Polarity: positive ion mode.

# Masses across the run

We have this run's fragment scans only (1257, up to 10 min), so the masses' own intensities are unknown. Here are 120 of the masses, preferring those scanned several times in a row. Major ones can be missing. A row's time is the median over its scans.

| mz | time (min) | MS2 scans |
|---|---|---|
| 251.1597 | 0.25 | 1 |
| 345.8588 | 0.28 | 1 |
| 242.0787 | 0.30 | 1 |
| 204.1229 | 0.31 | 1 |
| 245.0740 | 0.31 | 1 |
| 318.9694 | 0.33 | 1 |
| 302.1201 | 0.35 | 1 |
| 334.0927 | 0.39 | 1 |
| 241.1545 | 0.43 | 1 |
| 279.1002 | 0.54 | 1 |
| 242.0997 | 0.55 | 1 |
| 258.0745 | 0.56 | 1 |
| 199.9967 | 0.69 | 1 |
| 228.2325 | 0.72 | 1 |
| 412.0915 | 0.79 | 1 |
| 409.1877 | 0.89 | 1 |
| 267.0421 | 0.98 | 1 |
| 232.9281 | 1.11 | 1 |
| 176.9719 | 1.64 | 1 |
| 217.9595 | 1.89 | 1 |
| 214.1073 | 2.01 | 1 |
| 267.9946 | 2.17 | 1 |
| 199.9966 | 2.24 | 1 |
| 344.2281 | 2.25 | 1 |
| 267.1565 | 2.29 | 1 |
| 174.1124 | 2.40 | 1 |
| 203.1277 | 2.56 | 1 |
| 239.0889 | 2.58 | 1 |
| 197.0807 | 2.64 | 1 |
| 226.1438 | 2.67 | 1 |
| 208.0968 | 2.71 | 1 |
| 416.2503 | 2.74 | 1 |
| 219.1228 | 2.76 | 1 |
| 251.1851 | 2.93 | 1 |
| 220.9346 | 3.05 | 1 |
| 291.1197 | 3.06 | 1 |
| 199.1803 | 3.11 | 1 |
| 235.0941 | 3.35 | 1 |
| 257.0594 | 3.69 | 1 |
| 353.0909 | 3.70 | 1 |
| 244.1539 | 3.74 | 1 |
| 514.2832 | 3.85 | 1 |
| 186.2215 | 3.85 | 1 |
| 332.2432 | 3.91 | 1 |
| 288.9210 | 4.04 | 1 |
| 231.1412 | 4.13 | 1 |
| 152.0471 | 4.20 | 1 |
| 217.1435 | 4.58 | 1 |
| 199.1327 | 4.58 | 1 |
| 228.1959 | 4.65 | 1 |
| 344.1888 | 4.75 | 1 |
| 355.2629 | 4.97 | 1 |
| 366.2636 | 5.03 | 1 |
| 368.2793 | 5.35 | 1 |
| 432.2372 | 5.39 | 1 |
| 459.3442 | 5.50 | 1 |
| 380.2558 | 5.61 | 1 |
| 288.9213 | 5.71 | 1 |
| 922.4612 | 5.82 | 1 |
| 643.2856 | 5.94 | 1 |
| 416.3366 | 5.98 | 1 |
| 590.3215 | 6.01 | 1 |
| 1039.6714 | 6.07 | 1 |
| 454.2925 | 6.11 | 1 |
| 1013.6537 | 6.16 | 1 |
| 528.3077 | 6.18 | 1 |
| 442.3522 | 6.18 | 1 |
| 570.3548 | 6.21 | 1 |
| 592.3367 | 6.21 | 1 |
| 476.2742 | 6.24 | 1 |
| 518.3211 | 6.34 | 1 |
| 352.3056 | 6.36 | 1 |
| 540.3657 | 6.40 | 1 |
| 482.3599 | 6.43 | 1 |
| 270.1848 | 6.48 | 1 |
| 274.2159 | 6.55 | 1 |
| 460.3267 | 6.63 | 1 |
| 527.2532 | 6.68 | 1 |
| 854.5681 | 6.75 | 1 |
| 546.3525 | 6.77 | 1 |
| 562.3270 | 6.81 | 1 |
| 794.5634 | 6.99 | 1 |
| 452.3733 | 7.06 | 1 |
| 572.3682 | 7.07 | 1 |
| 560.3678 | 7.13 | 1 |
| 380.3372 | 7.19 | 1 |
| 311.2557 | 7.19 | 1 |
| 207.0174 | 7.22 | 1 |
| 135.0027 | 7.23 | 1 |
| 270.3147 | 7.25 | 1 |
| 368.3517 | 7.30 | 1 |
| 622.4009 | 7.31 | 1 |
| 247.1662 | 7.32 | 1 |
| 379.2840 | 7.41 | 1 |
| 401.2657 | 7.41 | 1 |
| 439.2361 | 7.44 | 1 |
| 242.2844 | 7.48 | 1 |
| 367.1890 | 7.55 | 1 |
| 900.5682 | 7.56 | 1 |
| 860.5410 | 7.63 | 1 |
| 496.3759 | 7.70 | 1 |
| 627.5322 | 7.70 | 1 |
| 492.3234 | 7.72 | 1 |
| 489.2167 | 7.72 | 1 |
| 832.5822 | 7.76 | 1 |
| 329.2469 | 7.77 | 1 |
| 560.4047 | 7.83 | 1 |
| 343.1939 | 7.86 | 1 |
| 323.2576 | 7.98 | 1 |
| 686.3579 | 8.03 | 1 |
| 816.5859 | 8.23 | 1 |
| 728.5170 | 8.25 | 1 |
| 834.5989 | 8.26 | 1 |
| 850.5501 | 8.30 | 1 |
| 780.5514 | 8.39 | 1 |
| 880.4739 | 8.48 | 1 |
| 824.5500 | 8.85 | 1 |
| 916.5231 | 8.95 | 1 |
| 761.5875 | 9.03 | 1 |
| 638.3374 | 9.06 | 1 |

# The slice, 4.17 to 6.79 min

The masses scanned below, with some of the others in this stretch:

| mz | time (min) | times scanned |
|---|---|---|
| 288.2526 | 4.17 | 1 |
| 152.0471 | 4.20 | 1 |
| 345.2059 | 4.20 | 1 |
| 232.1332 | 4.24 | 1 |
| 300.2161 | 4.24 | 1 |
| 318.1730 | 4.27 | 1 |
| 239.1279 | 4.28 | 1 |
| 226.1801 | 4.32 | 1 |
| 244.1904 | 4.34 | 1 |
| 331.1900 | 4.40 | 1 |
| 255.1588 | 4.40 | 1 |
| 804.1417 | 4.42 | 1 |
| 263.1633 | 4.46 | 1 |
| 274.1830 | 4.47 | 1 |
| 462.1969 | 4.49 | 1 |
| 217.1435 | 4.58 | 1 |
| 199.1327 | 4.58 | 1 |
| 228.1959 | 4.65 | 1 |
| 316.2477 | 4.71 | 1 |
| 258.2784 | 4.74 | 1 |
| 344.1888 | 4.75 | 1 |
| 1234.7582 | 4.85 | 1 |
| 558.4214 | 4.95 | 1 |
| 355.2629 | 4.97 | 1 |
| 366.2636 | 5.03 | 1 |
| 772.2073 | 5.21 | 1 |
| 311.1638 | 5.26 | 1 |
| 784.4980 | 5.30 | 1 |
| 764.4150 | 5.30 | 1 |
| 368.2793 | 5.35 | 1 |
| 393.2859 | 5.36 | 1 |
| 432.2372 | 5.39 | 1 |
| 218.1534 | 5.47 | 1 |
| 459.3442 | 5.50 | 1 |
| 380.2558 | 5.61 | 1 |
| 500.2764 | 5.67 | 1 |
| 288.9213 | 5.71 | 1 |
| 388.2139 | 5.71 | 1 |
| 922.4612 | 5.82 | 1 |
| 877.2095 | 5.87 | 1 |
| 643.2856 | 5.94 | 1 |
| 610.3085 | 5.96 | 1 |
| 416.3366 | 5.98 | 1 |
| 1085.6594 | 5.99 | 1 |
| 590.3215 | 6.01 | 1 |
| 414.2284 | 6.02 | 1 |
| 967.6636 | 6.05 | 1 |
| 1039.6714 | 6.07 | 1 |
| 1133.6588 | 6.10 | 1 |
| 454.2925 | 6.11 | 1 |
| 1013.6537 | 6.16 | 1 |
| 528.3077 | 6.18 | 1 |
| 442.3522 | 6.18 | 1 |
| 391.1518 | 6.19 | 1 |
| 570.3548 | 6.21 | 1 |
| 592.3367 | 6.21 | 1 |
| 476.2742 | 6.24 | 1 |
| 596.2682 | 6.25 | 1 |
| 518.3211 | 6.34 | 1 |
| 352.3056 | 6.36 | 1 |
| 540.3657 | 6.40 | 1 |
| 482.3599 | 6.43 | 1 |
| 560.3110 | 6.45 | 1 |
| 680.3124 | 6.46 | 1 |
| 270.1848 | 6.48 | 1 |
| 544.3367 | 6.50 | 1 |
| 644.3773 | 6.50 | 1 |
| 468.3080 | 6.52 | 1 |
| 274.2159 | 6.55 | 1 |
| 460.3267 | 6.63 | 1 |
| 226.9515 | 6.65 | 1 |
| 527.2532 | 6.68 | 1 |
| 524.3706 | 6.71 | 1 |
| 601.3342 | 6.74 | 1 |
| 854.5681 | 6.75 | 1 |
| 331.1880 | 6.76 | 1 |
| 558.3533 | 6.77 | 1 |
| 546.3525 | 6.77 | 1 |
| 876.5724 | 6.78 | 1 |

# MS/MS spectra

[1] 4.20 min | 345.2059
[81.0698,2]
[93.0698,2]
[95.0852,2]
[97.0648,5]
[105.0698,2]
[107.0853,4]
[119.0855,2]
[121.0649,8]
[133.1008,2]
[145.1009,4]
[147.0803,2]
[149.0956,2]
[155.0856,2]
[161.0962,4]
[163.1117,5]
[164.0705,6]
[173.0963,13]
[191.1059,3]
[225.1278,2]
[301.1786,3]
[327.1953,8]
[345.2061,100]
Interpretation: The ion is C21H29O4+. Class: Steroids and steroid derivatives.
Peak formulas, by exact mass: m/z 345.2061 C21H29O4+ precursor | m/z 327.1953 C21H27O3+ (loss of H2O) | m/z 301.1786 C19H25O3+ (loss of C2H4O) | m/z 225.1278 C16H17O+ (loss of C5H12O3) | m/z 191.1059 C12H15O2+ (loss of C9H14O2) | m/z 173.0963 C12H13O+ (loss of C9H16O3) | m/z 163.1117 C11H15O+ (loss of C10H14O3) | m/z 161.0962 C11H13O+ (loss of C10H16O3) | m/z 155.0856 C12H11+ (loss of C9H18O4) | m/z 149.0956 C10H13O+ (loss of C11H16O3) | m/z 147.0803 C10H11O+ (loss of C11H18O3) | m/z 145.1009 C11H13+ | m/z 133.1008 C10H13+ | m/z 121.0649 C8H9O+ | m/z 119.0855 C9H11+ | m/z 107.0853 C8H11+ | m/z 105.0698 C8H9+ | m/z 97.0648 C6H9O+ | m/z 95.0852 C7H11+ | m/z 93.0698 C7H9+ | m/z 81.0698 C6H9+

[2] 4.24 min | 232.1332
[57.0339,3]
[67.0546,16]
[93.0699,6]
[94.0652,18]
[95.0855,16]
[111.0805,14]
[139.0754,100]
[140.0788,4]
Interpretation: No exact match. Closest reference: Methfuroxam, Cc1oc(C)c(C(=O)Nc2ccccc2)c1C ([M+H]+ 230.1176), shifted by +2.0157 (+H2). Likely C14H17NO2, observed as [M+H]+. Most simply two more hydrogens (a reduced form), position undetermined. The formula is firmer than the structure.
Peak formulas, by exact mass: m/z 139.0754 C8H11O2+ (loss of C6H7N) | m/z 111.0805 C7H11O+ (loss of C7H7NO) | m/z 95.0855 C7H11+ (loss of C7H7NO2) | m/z 94.0652 C6H8N+ (loss of C8H10O2) | m/z 93.0699 C7H9+ (loss of C7H9NO2) | m/z 67.0546 C5H7+ (loss of C9H11NO2) | m/z 57.0339 C3H5O+ (loss of C11H13NO)

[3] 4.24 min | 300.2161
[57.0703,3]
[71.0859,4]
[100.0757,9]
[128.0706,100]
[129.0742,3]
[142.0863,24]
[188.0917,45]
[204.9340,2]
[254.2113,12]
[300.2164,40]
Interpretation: Likely formula C16H29NO4 ([M+H]+, ion C16H30NO4+). Class: Carboxylic acids and derivatives.
Candidates for C16H29NO4 [M+H]+, with the chance of each: 4-(2-ethylhexoxy)-4-oxo-2-pyrrolidin-1-ylbutanoic acid, CCCCC(CC)COC(=O)CC(C(=O)O)N1CCCC1: 0.22 | CCCCC(CC)COC(=O)CCN1CCCC1C(=O)O (in silico): 0.08 | not listed: 0.70
Peak formulas, by exact mass: m/z 300.2164 C16H30NO4+ precursor | m/z 254.2113 C15H28NO2+ (loss of CH2O2) | m/z 188.0917 C8H14NO4+ (loss of C8H16) | m/z 142.0863 C7H12NO2+ (loss of C9H18O2) | m/z 128.0706 C6H10NO2+ (loss of C10H20O2) | m/z 100.0757 C5H10NO+ | m/z 71.0859 C5H11+

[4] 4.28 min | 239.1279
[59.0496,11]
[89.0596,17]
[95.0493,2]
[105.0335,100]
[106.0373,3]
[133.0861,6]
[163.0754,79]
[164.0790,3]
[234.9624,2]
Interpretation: Likely formula C13H18O4 ([M+H]+, ion C13H19O4+).
Candidates for C13H18O4 [M+H]+, with the chance of each: 2-[2-(2-methoxyethoxy)ethoxy]-1-phenylethanone, COCCOCCOCC(=O)c1ccccc1: 0.14 | 1-(2-hydroxypropoxy)propan-2-yl benzoate, CC(O)COCC(C)OC(=O)c1ccccc1: 0.09 | not listed: 0.77
Peak formulas, by exact mass: m/z 163.0754 C10H11O2+ (loss of C3H8O2) | m/z 133.0861 C6H13O3+ (loss of C7H6O) | m/z 105.0335 C7H5O+ (loss of C6H14O3) | m/z 89.0596 C4H9O2+ (loss of C9H10O2) | m/z 59.0496 C3H7O+ (loss of C10H12O3)

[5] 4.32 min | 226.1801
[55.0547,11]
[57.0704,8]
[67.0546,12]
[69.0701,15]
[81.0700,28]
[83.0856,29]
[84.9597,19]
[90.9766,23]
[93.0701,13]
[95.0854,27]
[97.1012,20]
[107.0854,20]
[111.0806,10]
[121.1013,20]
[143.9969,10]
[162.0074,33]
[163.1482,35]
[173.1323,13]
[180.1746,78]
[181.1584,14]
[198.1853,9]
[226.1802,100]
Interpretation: The ion is C13H24NO2+.
Peak formulas, by exact mass: m/z 226.1802 C13H24NO2+ precursor | m/z 198.1853 C12H24NO+ (loss of CO) | m/z 181.1584 C12H21O+ (loss of CH3NO) | m/z 180.1746 C12H22N+ (loss of CH2O2) | m/z 173.1323 C13H17+ (loss of 2 H2O + NH3) | m/z 163.1482 C12H19+ (loss of CH5NO2) | m/z 121.1013 C9H13+ (loss of C4H11NO2) | m/z 111.0806 C7H11O+ (loss of C6H13NO) | m/z 107.0854 C8H11+ (loss of C5H13NO2) | m/z 97.1012 C7H13+ (loss of C6H11NO2) | m/z 95.0854 C7H11+ (loss of C6H13NO2) | m/z 93.0701 C7H9+ (loss of C6H15NO2) | m/z 83.0856 C6H11+ (loss of C7H13NO2) | m/z 81.0700 C6H9+ (loss of C7H15NO2) | m/z 69.0701 C5H9+ (loss of C8H15NO2) | m/z 67.0546 C5H7+ (loss of C8H17NO2) | m/z 57.0704 C4H9+ (loss of C9H15NO2) | m/z 55.0547 C4H7+ (loss of C9H17NO2)

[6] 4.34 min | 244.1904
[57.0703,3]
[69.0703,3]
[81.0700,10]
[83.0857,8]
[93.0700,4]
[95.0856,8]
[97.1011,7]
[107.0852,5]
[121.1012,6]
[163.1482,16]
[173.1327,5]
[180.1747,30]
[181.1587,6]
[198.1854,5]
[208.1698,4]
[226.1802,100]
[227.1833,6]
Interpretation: Likely formula C13H25NO3 ([M+H]+, ion C13H26NO3+).
Candidates for C13H25NO3 [M+H]+, with the chance of each: 13-amino-13-oxotridecanoic acid, NC(=O)CCCCCCCCCCCC(=O)O (in silico): 0.21 | not listed: 0.79
Peak formulas, by exact mass: m/z 226.1802 C13H24NO2+ (loss of H2O) | m/z 198.1854 C12H24NO+ (loss of CH2O2) | m/z 181.1587 C12H21O+ (loss of CH5NO2) | m/z 180.1747 C12H22N+ (loss of CH2O2 + H2O) | m/z 173.1327 C13H17+ | m/z 163.1482 C12H19+ | m/z 121.1012 C9H13+ | m/z 107.0852 C8H11+ | m/z 97.1011 C7H13+ (loss of C6H13NO3) | m/z 95.0856 C7H11+ (loss of C6H15NO3) | m/z 83.0857 C6H11+ (loss of C7H15NO3) | m/z 81.0700 C6H9+ (loss of C7H17NO3)

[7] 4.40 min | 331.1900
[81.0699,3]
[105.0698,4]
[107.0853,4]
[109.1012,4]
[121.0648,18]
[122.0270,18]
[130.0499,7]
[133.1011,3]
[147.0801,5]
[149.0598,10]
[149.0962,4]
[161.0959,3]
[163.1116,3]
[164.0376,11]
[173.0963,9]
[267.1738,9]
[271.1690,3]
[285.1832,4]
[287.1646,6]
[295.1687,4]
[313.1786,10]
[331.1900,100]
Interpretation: Likely formula C20H26O4 ([M+H]+, ion C20H27O4+).
Candidates for C20H26O4 [M+H]+, with the chance of each: CC12CCC(=O)C=C1CCC1C2C(=O)CC2(C)C(C(=O)O)CCC12 (in silico): 0.17 | CC12C=CC(=O)CC1=CCC1C2CCC2(C)C1CCC2(O)C(=O)O: 0.04 | not listed: 0.79
Peak formulas, by exact mass: m/z 331.1900 C20H27O4+ precursor | m/z 313.1786 C20H25O3+ (loss of H2O) | m/z 295.1687 C20H23O2+ (loss of 2 H2O) | m/z 287.1646 C18H23O3+ (loss of C2H4O) | m/z 271.1690 C18H23O2+ (loss of C2H4O2) | m/z 267.1738 C19H23O+ (loss of CH2O2 + H2O) | m/z 173.0963 C12H13O+ (loss of C8H14O3) | m/z 163.1116 C11H15O+ (loss of C9H12O3) | m/z 161.0959 C11H13O+ (loss of C9H14O3) | m/z 149.0962 C10H13O+ (loss of C10H14O3) | m/z 149.0598 C9H9O2+ (loss of C11H18O2) | m/z 147.0801 C10H11O+ (loss of C10H16O3) | m/z 133.1011 C10H13+ (loss of C10H14O4) | m/z 121.0648 C8H9O+ | m/z 109.1012 C8H13+ | m/z 107.0853 C8H11+ | m/z 105.0698 C8H9+ | m/z 81.0699 C6H9+

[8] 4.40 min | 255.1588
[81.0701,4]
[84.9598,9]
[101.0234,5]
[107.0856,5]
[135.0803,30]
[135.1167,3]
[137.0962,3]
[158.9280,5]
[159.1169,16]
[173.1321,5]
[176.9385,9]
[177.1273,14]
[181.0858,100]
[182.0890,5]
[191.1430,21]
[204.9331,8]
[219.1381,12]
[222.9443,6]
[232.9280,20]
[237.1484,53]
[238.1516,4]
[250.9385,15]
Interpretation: Likely formula C14H22O4 ([M+H]+, ion C14H23O4+).
Peak formulas, by exact mass: m/z 237.1484 C14H21O3+ (loss of H2O) | m/z 219.1381 C14H19O2+ (loss of 2 H2O) | m/z 191.1430 C13H19O+ (loss of CH2O2 + H2O) | m/z 181.0858 C10H13O3+ (loss of C4H10O) | m/z 177.1273 C12H17O+ (loss of C2H6O3) | m/z 173.1321 C13H17+ | m/z 159.1169 C12H15+ | m/z 135.0803 C9H11O+ (loss of C5H12O3) | m/z 107.0856 C8H11+ (loss of C6H12O4) | m/z 101.0234 C4H5O3+ (loss of C10H18O)

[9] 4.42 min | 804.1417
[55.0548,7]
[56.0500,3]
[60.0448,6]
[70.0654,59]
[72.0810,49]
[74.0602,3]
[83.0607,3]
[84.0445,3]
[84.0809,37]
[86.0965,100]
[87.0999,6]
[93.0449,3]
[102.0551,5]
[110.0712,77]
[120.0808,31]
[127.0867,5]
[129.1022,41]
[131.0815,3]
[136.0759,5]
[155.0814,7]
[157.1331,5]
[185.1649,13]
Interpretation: Fragments with one fitting formula: 155.0814 C7H11N2O2+, 129.1022 C6H13N2O+, 127.0867 C6H11N2O+, 120.0808 C8H10N+, 110.0712 C5H8N3+, 86.0965 C5H12N+, 84.0809 C5H10N+, 72.0810 C4H10N+, 70.0654 C4H8N+, 60.0448 C2H6NO+, 55.0548 C4H7+. Commonly read as 120.0808 (phenylalanine immonium), 110.0712 (histidine immonium), 86.0965 (leucine or isoleucine immonium), though other structures fit.

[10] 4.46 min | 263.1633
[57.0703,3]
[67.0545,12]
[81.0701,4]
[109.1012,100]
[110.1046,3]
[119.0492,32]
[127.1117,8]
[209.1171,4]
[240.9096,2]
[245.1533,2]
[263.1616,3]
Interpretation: Ion formula probably C16H23O3+.
Peak formulas, by exact mass: m/z 263.1616 C16H23O3+ precursor | m/z 127.1117 C8H15O+ (loss of C8H8O2) | m/z 119.0492 C8H7O+ (loss of C8H16O2) | m/z 109.1012 C8H13+ (loss of C8H10O3) | m/z 67.0545 C5H7+ (loss of C11H16O3)

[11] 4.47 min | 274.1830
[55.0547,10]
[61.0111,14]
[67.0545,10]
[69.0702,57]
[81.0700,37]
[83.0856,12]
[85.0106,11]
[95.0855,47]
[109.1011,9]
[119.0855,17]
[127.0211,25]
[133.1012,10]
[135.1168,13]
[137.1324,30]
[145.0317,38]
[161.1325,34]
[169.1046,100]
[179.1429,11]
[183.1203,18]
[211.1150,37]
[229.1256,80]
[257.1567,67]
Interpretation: The ion is C14H28NO2S+.
Peak formulas, by exact mass: m/z 257.1567 C14H25O2S+ (loss of NH3) | m/z 229.1256 C12H21O2S+ (loss of C2H7N) | m/z 211.1150 C12H19OS+ | m/z 183.1203 C11H19S+ (loss of C3H9NO2) | m/z 179.1429 C12H19O+ | m/z 169.1046 C10H17S+ (loss of C4H11NO2) | m/z 161.1325 C12H17+ | m/z 145.0317 C6H9O2S+ (loss of C8H19N) | m/z 137.1324 C10H17+ (loss of C4H11NO2S) | m/z 135.1168 C10H15+ | m/z 133.1012 C10H13+ | m/z 127.0211 C6H7OS+ | m/z 119.0855 C9H11+ | m/z 109.1011 C8H13+ (loss of C6H15NO2S) | m/z 95.0855 C7H11+ (loss of C7H17NO2S) | m/z 85.0106 C4H5S+ (loss of C10H23NO2) | m/z 83.0856 C6H11+ (loss of C8H17NO2S) | m/z 81.0700 C6H9+ (loss of C8H19NO2S) | m/z 69.0702 C5H9+ | m/z 67.0545 C5H7+ | m/z 61.0111 C2H5S+ | m/z 55.0547 C4H7+

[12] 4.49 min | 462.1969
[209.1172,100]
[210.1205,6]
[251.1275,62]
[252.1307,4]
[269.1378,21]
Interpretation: Likely formula C20H28O11 ([M+NH4]+, ion C20H32NO11+).
Peak formulas, by exact mass: m/z 269.1378 C14H21O5+ (loss of C6H11NO6) | m/z 251.1275 C14H19O4+ | m/z 209.1172 C12H17O3+

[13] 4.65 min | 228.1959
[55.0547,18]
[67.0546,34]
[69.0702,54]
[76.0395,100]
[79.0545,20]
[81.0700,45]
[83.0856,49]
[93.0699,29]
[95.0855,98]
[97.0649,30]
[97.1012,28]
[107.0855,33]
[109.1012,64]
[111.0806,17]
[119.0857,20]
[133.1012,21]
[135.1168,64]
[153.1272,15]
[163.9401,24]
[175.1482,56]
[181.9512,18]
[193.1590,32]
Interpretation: The ion is C13H26NO2+.
Peak formulas, by exact mass: m/z 193.1590 C13H21O+ (loss of H2O + NH3) | m/z 175.1482 C13H19+ (loss of 2 H2O + NH3) | m/z 153.1272 C10H17O+ (loss of C3H9NO) | m/z 135.1168 C10H15+ | m/z 133.1012 C10H13+ | m/z 119.0857 C9H11+ | m/z 111.0806 C7H11O+ (loss of C6H15NO) | m/z 109.1012 C8H13+ (loss of C5H13NO2) | m/z 107.0855 C8H11+ | m/z 97.1012 C7H13+ (loss of C6H13NO2) | m/z 97.0649 C6H9O+ (loss of C7H17NO) | m/z 95.0855 C7H11+ (loss of C6H15NO2) | m/z 93.0699 C7H9+ | m/z 83.0856 C6H11+ (loss of C7H15NO2) | m/z 81.0700 C6H9+ (loss of C7H17NO2) | m/z 79.0545 C6H7+ | m/z 76.0395 C2H6NO2+ (loss of C11H20) | m/z 69.0702 C5H9+ (loss of C8H17NO2) | m/z 67.0546 C5H7+ (loss of C8H19NO2) | m/z 55.0547 C4H7+ (loss of C9H19NO2)

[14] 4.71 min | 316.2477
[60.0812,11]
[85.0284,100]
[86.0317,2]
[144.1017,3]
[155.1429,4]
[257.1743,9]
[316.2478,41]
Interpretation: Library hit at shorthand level: CAR 10:0 | C17H33NO4 | [M+H]+. The spectrum gives chain length, not branching or attachment site. Belongs to acylcarnitine.
Peak formulas, by exact mass: m/z 316.2478 C17H34NO4+ precursor | m/z 257.1743 C14H25O4+ (loss of C3H9N) | m/z 155.1429 C10H19O+ (loss of C7H15NO3) | m/z 144.1017 C7H14NO2+ (loss of C10H20O2) | m/z 85.0284 C4H5O2+ | m/z 60.0812 C3H10N+

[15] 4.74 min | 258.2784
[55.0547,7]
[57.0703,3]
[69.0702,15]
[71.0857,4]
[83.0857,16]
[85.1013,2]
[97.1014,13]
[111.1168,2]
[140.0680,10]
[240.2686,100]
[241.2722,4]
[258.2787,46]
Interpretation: Likely formula C16H35NO ([M+H]+, ion C16H36NO+).
Candidates for C16H35NO [M+H]+, with the chance of each: 1-aminohexadecan-2-ol, CCCCCCCCCCCCCCC(O)CN: 0.22 | CCCCCCCCCCCCC(O)CCCN (in silico): 0.03 | not listed: 0.75
Peak formulas, by exact mass: m/z 258.2787 C16H36NO+ precursor | m/z 240.2686 C16H34N+ (loss of H2O) | m/z 97.1014 C7H13+ | m/z 83.0857 C6H11+ | m/z 69.0702 C5H9+ | m/z 55.0547 C4H7+

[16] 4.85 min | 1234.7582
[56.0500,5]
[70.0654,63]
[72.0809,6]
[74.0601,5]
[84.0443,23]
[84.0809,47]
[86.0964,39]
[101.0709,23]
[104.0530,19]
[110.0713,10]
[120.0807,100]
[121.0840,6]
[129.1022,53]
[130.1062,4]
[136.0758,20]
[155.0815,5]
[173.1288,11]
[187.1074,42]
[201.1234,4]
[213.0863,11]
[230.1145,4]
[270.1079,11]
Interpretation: Fragments with one fitting formula: 173.1288 C8H17N2O2+, 155.0815 C7H11N2O2+, 136.0758 C8H10NO+, 129.1022 C6H13N2O+, 120.0807 C8H10N+, 110.0713 C5H8N3+, 101.0709 C4H9N2O+, 86.0964 C5H12N+, 84.0809 C5H10N+, 84.0443 C4H6NO+, 72.0809 C4H10N+, 70.0654 C4H8N+, 56.0500 C3H6N+. Commonly read as 136.0758 (tyrosine immonium), 120.0807 (phenylalanine immonium), 86.0964 (leucine or isoleucine immonium), though other structures fit.

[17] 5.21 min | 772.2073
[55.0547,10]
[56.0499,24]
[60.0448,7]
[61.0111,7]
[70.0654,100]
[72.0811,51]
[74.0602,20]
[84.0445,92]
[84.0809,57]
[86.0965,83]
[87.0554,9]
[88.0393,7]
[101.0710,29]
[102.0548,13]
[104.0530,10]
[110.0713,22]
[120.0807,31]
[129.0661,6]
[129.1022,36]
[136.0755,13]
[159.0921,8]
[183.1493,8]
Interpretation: Fragments with one fitting formula: 159.0921 C10H11N2+, 136.0755 C8H10NO+, 129.1022 C6H13N2O+, 129.0661 C5H9N2O2+, 120.0807 C8H10N+, 110.0713 C5H8N3+, 102.0548 C4H8NO2+, 101.0710 C4H9N2O+, 88.0393 C3H6NO2+, 87.0554 C3H7N2O+, 86.0965 C5H12N+, 84.0809 C5H10N+, 84.0445 C4H6NO+, 74.0602 C3H8NO+, 72.0811 C4H10N+, 70.0654 C4H8N+, 60.0448 C2H6NO+, 56.0499 C3H6N+, 55.0547 C4H7+. Commonly read as 120.0807 (phenylalanine immonium), 110.0713 (histidine immonium), 84.0809 (lysine or pipecolate immonium), though other structures fit.

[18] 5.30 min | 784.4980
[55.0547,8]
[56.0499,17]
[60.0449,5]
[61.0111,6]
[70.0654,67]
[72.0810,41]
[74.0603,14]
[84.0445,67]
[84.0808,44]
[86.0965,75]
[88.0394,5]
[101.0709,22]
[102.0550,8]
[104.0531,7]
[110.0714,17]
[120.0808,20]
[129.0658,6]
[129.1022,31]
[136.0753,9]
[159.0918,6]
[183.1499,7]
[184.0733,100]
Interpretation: Fragments with one fitting formula: 159.0918 C10H11N2+, 129.1022 C6H13N2O+, 129.0658 C5H9N2O2+, 120.0808 C8H10N+, 110.0714 C5H8N3+, 102.0550 C4H8NO2+, 101.0709 C4H9N2O+, 86.0965 C5H12N+, 84.0808 C5H10N+, 84.0445 C4H6NO+, 74.0603 C3H8NO+, 72.0810 C4H10N+, 70.0654 C4H8N+, 56.0499 C3H6N+, 55.0547 C4H7+. Commonly read as 120.0808 (phenylalanine immonium), 110.0714 (histidine immonium), 84.0808 (lysine or pipecolate immonium), though other structures fit.

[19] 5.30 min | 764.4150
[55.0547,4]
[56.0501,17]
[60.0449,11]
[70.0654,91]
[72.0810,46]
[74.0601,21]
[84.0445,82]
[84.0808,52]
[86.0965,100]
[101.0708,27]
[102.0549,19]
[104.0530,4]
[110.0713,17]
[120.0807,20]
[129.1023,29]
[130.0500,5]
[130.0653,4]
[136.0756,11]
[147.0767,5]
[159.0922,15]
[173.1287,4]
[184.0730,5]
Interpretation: Fragments with one fitting formula: 159.0922 C10H11N2+, 147.0767 C5H11N2O3+, 136.0756 C8H10NO+, 129.1023 C6H13N2O+, 120.0807 C8H10N+, 110.0713 C5H8N3+, 102.0549 C4H8NO2+, 101.0708 C4H9N2O+, 86.0965 C5H12N+, 84.0808 C5H10N+, 84.0445 C4H6NO+, 74.0601 C3H8NO+, 72.0810 C4H10N+, 70.0654 C4H8N+, 60.0449 C2H6NO+, 56.0501 C3H6N+. Commonly read as 159.0922 (tryptophan immonium), 120.0807 (phenylalanine immonium), 110.0713 (histidine immonium), though other structures fit.

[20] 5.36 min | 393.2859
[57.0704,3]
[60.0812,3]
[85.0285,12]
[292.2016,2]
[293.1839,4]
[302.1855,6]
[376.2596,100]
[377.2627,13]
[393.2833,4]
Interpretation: [M+NH4]+ of C21H33N3O3; best candidate, uncertain: CC(C)(C)C(=O)Nc1cc(NC(=O)C(C)(C)C)cc(NC(=O)C(C)(C)C)c1.
Candidates for C21H33N3O3 [M+NH4]+, with the chance of each: CC(C)(C)C(=O)Nc1cc(NC(=O)C(C)(C)C)cc(NC(=O)C(C)(C)C)c1: 0.54 | not listed: 0.46
Peak formulas, by exact mass: m/z 393.2833 C21H37N4O3+ precursor | m/z 376.2596 C21H34N3O3+ (loss of NH3) | m/z 85.0285 C4H5O2+

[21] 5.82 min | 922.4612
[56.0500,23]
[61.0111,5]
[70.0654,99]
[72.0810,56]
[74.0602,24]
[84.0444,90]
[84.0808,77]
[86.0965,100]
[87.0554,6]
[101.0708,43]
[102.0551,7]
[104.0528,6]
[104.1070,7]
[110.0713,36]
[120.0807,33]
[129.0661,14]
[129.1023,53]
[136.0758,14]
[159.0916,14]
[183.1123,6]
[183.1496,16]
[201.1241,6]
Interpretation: Fragments with one fitting formula: 159.0916 C10H11N2+, 136.0758 C8H10NO+, 129.1023 C6H13N2O+, 129.0661 C5H9N2O2+, 120.0807 C8H10N+, 110.0713 C5H8N3+, 104.1070 C5H14NO+, 102.0551 C4H8NO2+, 101.0708 C4H9N2O+, 87.0554 C3H7N2O+, 86.0965 C5H12N+, 84.0808 C5H10N+, 84.0444 C4H6NO+, 74.0602 C3H8NO+, 72.0810 C4H10N+, 70.0654 C4H8N+, 56.0500 C3H6N+. Commonly read as 120.0807 (phenylalanine immonium), 110.0713 (histidine immonium), 86.0965 (leucine or isoleucine immonium), though other structures fit.

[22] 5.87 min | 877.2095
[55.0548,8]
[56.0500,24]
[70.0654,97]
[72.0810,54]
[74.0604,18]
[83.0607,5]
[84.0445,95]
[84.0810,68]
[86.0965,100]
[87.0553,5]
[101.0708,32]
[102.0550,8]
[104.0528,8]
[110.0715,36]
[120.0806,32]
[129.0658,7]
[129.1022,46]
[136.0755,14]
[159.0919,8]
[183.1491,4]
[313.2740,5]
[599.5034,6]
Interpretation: Fragments with one fitting formula: 159.0919 C10H11N2+, 136.0755 C8H10NO+, 129.1022 C6H13N2O+, 129.0658 C5H9N2O2+, 120.0806 C8H10N+, 110.0715 C5H8N3+, 102.0550 C4H8NO2+, 101.0708 C4H9N2O+, 87.0553 C3H7N2O+, 86.0965 C5H12N+, 84.0810 C5H10N+, 84.0445 C4H6NO+, 74.0604 C3H8NO+, 72.0810 C4H10N+, 70.0654 C4H8N+, 56.0500 C3H6N+, 55.0548 C4H7+. Commonly read as 120.0806 (phenylalanine immonium), 110.0715 (histidine immonium), 86.0965 (leucine or isoleucine immonium), though other structures fit.

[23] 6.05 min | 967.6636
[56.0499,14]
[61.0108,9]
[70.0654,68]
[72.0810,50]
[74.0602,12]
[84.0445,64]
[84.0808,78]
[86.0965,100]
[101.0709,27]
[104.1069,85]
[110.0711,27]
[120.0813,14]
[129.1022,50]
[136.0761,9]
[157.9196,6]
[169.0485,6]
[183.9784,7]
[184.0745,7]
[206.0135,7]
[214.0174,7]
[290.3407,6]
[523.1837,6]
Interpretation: Fragments with one fitting formula: 136.0761 C8H10NO+, 129.1022 C6H13N2O+, 120.0813 C8H10N+, 110.0711 C5H8N3+, 104.1069 C5H14NO+, 101.0709 C4H9N2O+, 86.0965 C5H12N+, 84.0808 C5H10N+, 84.0445 C4H6NO+, 74.0602 C3H8NO+, 72.0810 C4H10N+, 70.0654 C4H8N+, 56.0499 C3H6N+. Commonly read as 110.0711 (histidine immonium), 104.1069 (choline), 84.0808 (lysine or pipecolate immonium), though other structures fit.

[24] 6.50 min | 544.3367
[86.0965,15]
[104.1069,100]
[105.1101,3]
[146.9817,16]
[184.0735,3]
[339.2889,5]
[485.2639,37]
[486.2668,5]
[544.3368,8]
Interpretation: Lipid LPC 18:1 (C26H52NO7P, [M+Na]+), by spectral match. Compound class: lysophosphatidylcholine.
Peak formulas, by exact mass: m/z 544.3368 C26H52NNaO7P+ precursor | m/z 485.2639 C23H43NaO7P+ (loss of C3H9N) | m/z 339.2889 C21H39O3+ | m/z 146.9817 C2H5NaO4P+ | m/z 104.1069 C5H14NO+ | m/z 86.0965 C5H12N+

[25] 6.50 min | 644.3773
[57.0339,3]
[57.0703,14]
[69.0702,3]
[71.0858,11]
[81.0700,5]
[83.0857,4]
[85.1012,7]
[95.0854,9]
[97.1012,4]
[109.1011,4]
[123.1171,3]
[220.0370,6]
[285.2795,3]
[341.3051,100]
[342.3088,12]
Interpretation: The ion is C29H59NO12P+. Class: Glycerophospholipids.
Peak formulas, by exact mass: m/z 341.3051 C21H41O3+ | m/z 220.0370 C7H11NO5P+ | m/z 95.0854 C7H11+ | m/z 85.1012 C6H13+ | m/z 81.0700 C6H9+ | m/z 71.0858 C5H11+ | m/z 57.0703 C4H9+

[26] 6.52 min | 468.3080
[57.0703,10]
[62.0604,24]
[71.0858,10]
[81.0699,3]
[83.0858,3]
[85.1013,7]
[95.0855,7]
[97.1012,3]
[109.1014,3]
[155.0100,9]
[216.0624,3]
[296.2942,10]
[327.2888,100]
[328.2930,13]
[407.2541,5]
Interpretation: LPE 17:0, C22H46NO7P, [M+H]+; lysophosphatidylethanolamine by its class-specific fragments. Branching and the place of the chain on the backbone are not determined.
Peak formulas, by exact mass: m/z 407.2541 C20H40O6P+ (loss of C2H7NO) | m/z 327.2888 C20H39O3+ (loss of C2H8NO4P) | m/z 296.2942 C19H38NO+ (loss of C3H9O6P) | m/z 155.0100 C3H8O5P+ | m/z 95.0855 C7H11+ | m/z 85.1013 C6H13+ | m/z 71.0858 C5H11+ | m/z 62.0604 C2H8NO+ | m/z 57.0703 C4H9+

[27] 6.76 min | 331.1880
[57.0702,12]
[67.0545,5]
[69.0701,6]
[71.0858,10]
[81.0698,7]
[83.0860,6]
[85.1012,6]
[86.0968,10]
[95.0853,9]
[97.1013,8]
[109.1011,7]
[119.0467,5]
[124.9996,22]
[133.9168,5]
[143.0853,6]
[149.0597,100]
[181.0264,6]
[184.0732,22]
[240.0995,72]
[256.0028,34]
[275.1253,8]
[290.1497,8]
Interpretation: Ion formula probably C18H28NaO4+.
Candidates for C18H28O4 [M+Na]+, with the chance of each: 5-O-Methylembelin, CCCCCCCCCCCC1=C(O)C(=O)C=C(OC)C1=O: 0.10 | 2-(2-heptoxyethoxy)ethyl benzoate, CCCCCCCOCCOCCOC(=O)c1ccccc1: 0.04 | not listed: 0.86
Peak formulas, by exact mass: m/z 275.1253 C14H20NaO4+ (loss of C4H8) | m/z 149.0597 C9H9O2+ (loss of C9H19NaO2) | m/z 143.0853 C11H11+ | m/z 119.0467 C6H8NaO+ | m/z 109.1011 C8H13+ | m/z 97.1013 C7H13+ | m/z 95.0853 C7H11+ | m/z 85.1012 C6H13+ | m/z 83.0860 C6H11+ | m/z 81.0698 C6H9+ | m/z 71.0858 C5H11+ | m/z 69.0701 C5H9+ | m/z 67.0545 C5H7+ | m/z 57.0702 C4H9+

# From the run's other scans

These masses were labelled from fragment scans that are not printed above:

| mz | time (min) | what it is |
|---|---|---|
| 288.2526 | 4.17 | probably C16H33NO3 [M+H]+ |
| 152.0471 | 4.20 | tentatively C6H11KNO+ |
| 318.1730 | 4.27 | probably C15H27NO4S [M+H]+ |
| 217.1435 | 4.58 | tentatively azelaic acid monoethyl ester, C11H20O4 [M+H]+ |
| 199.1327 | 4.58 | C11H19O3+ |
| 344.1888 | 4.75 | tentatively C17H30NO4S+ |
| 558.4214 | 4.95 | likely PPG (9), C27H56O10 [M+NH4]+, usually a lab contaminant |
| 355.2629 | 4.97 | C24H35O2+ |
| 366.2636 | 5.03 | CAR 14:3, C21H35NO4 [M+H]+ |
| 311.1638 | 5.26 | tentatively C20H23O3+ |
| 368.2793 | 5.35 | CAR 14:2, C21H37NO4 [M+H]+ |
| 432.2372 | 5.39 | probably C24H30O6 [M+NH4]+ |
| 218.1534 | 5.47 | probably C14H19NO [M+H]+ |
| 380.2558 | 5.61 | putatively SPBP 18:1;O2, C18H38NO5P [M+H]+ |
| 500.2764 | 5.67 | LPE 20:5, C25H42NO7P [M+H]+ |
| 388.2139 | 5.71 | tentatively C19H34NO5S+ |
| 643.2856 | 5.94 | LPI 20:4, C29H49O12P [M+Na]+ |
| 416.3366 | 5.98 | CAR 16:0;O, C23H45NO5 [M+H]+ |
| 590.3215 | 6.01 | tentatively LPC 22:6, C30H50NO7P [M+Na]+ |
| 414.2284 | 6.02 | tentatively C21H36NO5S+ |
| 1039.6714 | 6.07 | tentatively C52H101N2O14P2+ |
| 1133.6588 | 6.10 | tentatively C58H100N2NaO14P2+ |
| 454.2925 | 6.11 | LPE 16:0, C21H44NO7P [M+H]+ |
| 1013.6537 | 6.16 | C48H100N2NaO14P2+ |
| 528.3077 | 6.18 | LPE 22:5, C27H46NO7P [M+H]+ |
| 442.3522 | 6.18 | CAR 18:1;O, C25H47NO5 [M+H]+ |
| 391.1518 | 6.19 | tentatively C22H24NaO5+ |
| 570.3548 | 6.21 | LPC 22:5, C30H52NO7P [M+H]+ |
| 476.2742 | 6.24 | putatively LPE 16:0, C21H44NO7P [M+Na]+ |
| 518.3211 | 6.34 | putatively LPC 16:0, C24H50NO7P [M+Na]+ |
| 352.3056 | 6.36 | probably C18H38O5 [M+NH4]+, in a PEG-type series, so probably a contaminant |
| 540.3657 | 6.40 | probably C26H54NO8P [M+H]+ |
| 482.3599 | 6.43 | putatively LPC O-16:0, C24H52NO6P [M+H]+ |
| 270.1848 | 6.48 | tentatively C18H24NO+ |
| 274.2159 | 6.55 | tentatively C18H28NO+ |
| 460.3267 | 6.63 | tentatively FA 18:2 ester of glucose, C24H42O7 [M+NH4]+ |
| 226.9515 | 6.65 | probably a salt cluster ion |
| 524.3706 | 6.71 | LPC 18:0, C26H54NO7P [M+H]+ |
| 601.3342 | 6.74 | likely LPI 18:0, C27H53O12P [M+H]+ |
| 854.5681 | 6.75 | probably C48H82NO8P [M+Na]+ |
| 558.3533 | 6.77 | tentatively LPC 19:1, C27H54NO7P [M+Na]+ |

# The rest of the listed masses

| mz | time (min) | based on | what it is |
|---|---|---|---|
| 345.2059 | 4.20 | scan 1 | C21H29O4+ |
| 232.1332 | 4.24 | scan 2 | probably C14H17NO2 [M+H]+ |
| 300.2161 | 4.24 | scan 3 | probably C16H29NO4 [M+H]+ |
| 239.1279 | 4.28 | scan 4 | probably C13H18O4 [M+H]+ |
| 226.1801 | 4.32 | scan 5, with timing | probably [M+H-H2O]+ of the molecule that gives 244.1904 (C13H25NO3) |
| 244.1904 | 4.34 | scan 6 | probably C13H25NO3 [M+H]+ |
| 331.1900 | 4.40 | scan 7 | probably C20H26O4 [M+H]+ |
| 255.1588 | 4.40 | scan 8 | probably C14H22O4 [M+H]+ |
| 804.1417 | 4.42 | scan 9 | no label |
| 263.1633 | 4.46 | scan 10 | tentatively C16H23O3+ |
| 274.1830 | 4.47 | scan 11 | C14H28NO2S+ |
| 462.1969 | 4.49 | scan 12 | probably C20H28O11 [M+NH4]+ |
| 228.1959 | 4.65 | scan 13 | C13H26NO2+ |
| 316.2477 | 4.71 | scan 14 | putatively CAR 10:0, C17H33NO4 [M+H]+ |
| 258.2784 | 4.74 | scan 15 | probably C16H35NO [M+H]+ |
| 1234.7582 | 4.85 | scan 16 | no label |
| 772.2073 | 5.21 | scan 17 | no label |
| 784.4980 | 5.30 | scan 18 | no label |
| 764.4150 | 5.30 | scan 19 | no label |
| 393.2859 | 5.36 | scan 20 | tentatively CC(C)(C)C(=O)Nc1cc(NC(=O)C(C)(C)C)cc(NC(=O)C(C)(C)C)c1, C21H33N3O3 [M+NH4]+, usually a lab contaminant |
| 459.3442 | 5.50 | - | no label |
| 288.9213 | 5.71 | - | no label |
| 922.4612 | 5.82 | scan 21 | no label |
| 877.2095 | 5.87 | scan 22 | no label |
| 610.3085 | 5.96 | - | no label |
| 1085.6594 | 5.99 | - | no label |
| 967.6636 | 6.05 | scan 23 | no label |
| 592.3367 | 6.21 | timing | probably [M+Na]+ of the molecule that gives 570.3548 (LPC 22:5) |
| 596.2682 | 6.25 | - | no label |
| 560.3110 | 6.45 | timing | probably [M+K]+ of the molecule that gives 544.3367 (putatively LPC 18:1) |
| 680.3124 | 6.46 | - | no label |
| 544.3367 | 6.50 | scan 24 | putatively LPC 18:1, C26H52NO7P [M+Na]+ |
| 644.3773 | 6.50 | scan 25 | C29H59NO12P+ |
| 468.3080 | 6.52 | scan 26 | LPE 17:0, C22H46NO7P [M+H]+ |
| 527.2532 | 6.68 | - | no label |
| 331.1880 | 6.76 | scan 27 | tentatively C18H28NaO4+ |
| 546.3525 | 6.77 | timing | probably [M+Na]+ of the molecule that gives 524.3706 (LPC 18:0) |
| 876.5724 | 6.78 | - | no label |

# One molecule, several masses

- At 4.34 min, 2 masses probably come from one molecule, C13H25NO3: 244.1904 [M+H]+ and 226.1801 [M+H-H2O]+.
- At 6.21 min, 2 masses probably come from one molecule, LPC 22:5 (C30H52NO7P): 570.3548 [M+H]+ and 592.3367 [M+Na]+.
- At 6.50 min, 2 masses probably come from one molecule, putatively LPC 18:1 (C26H52NO7P): 544.3367 [M+Na]+ and 560.3110 [M+K]+.
- At 6.71 min, 2 masses probably come from one molecule, LPC 18:0 (C26H54NO7P): 524.3706 [M+H]+ and 546.3525 [M+Na]+.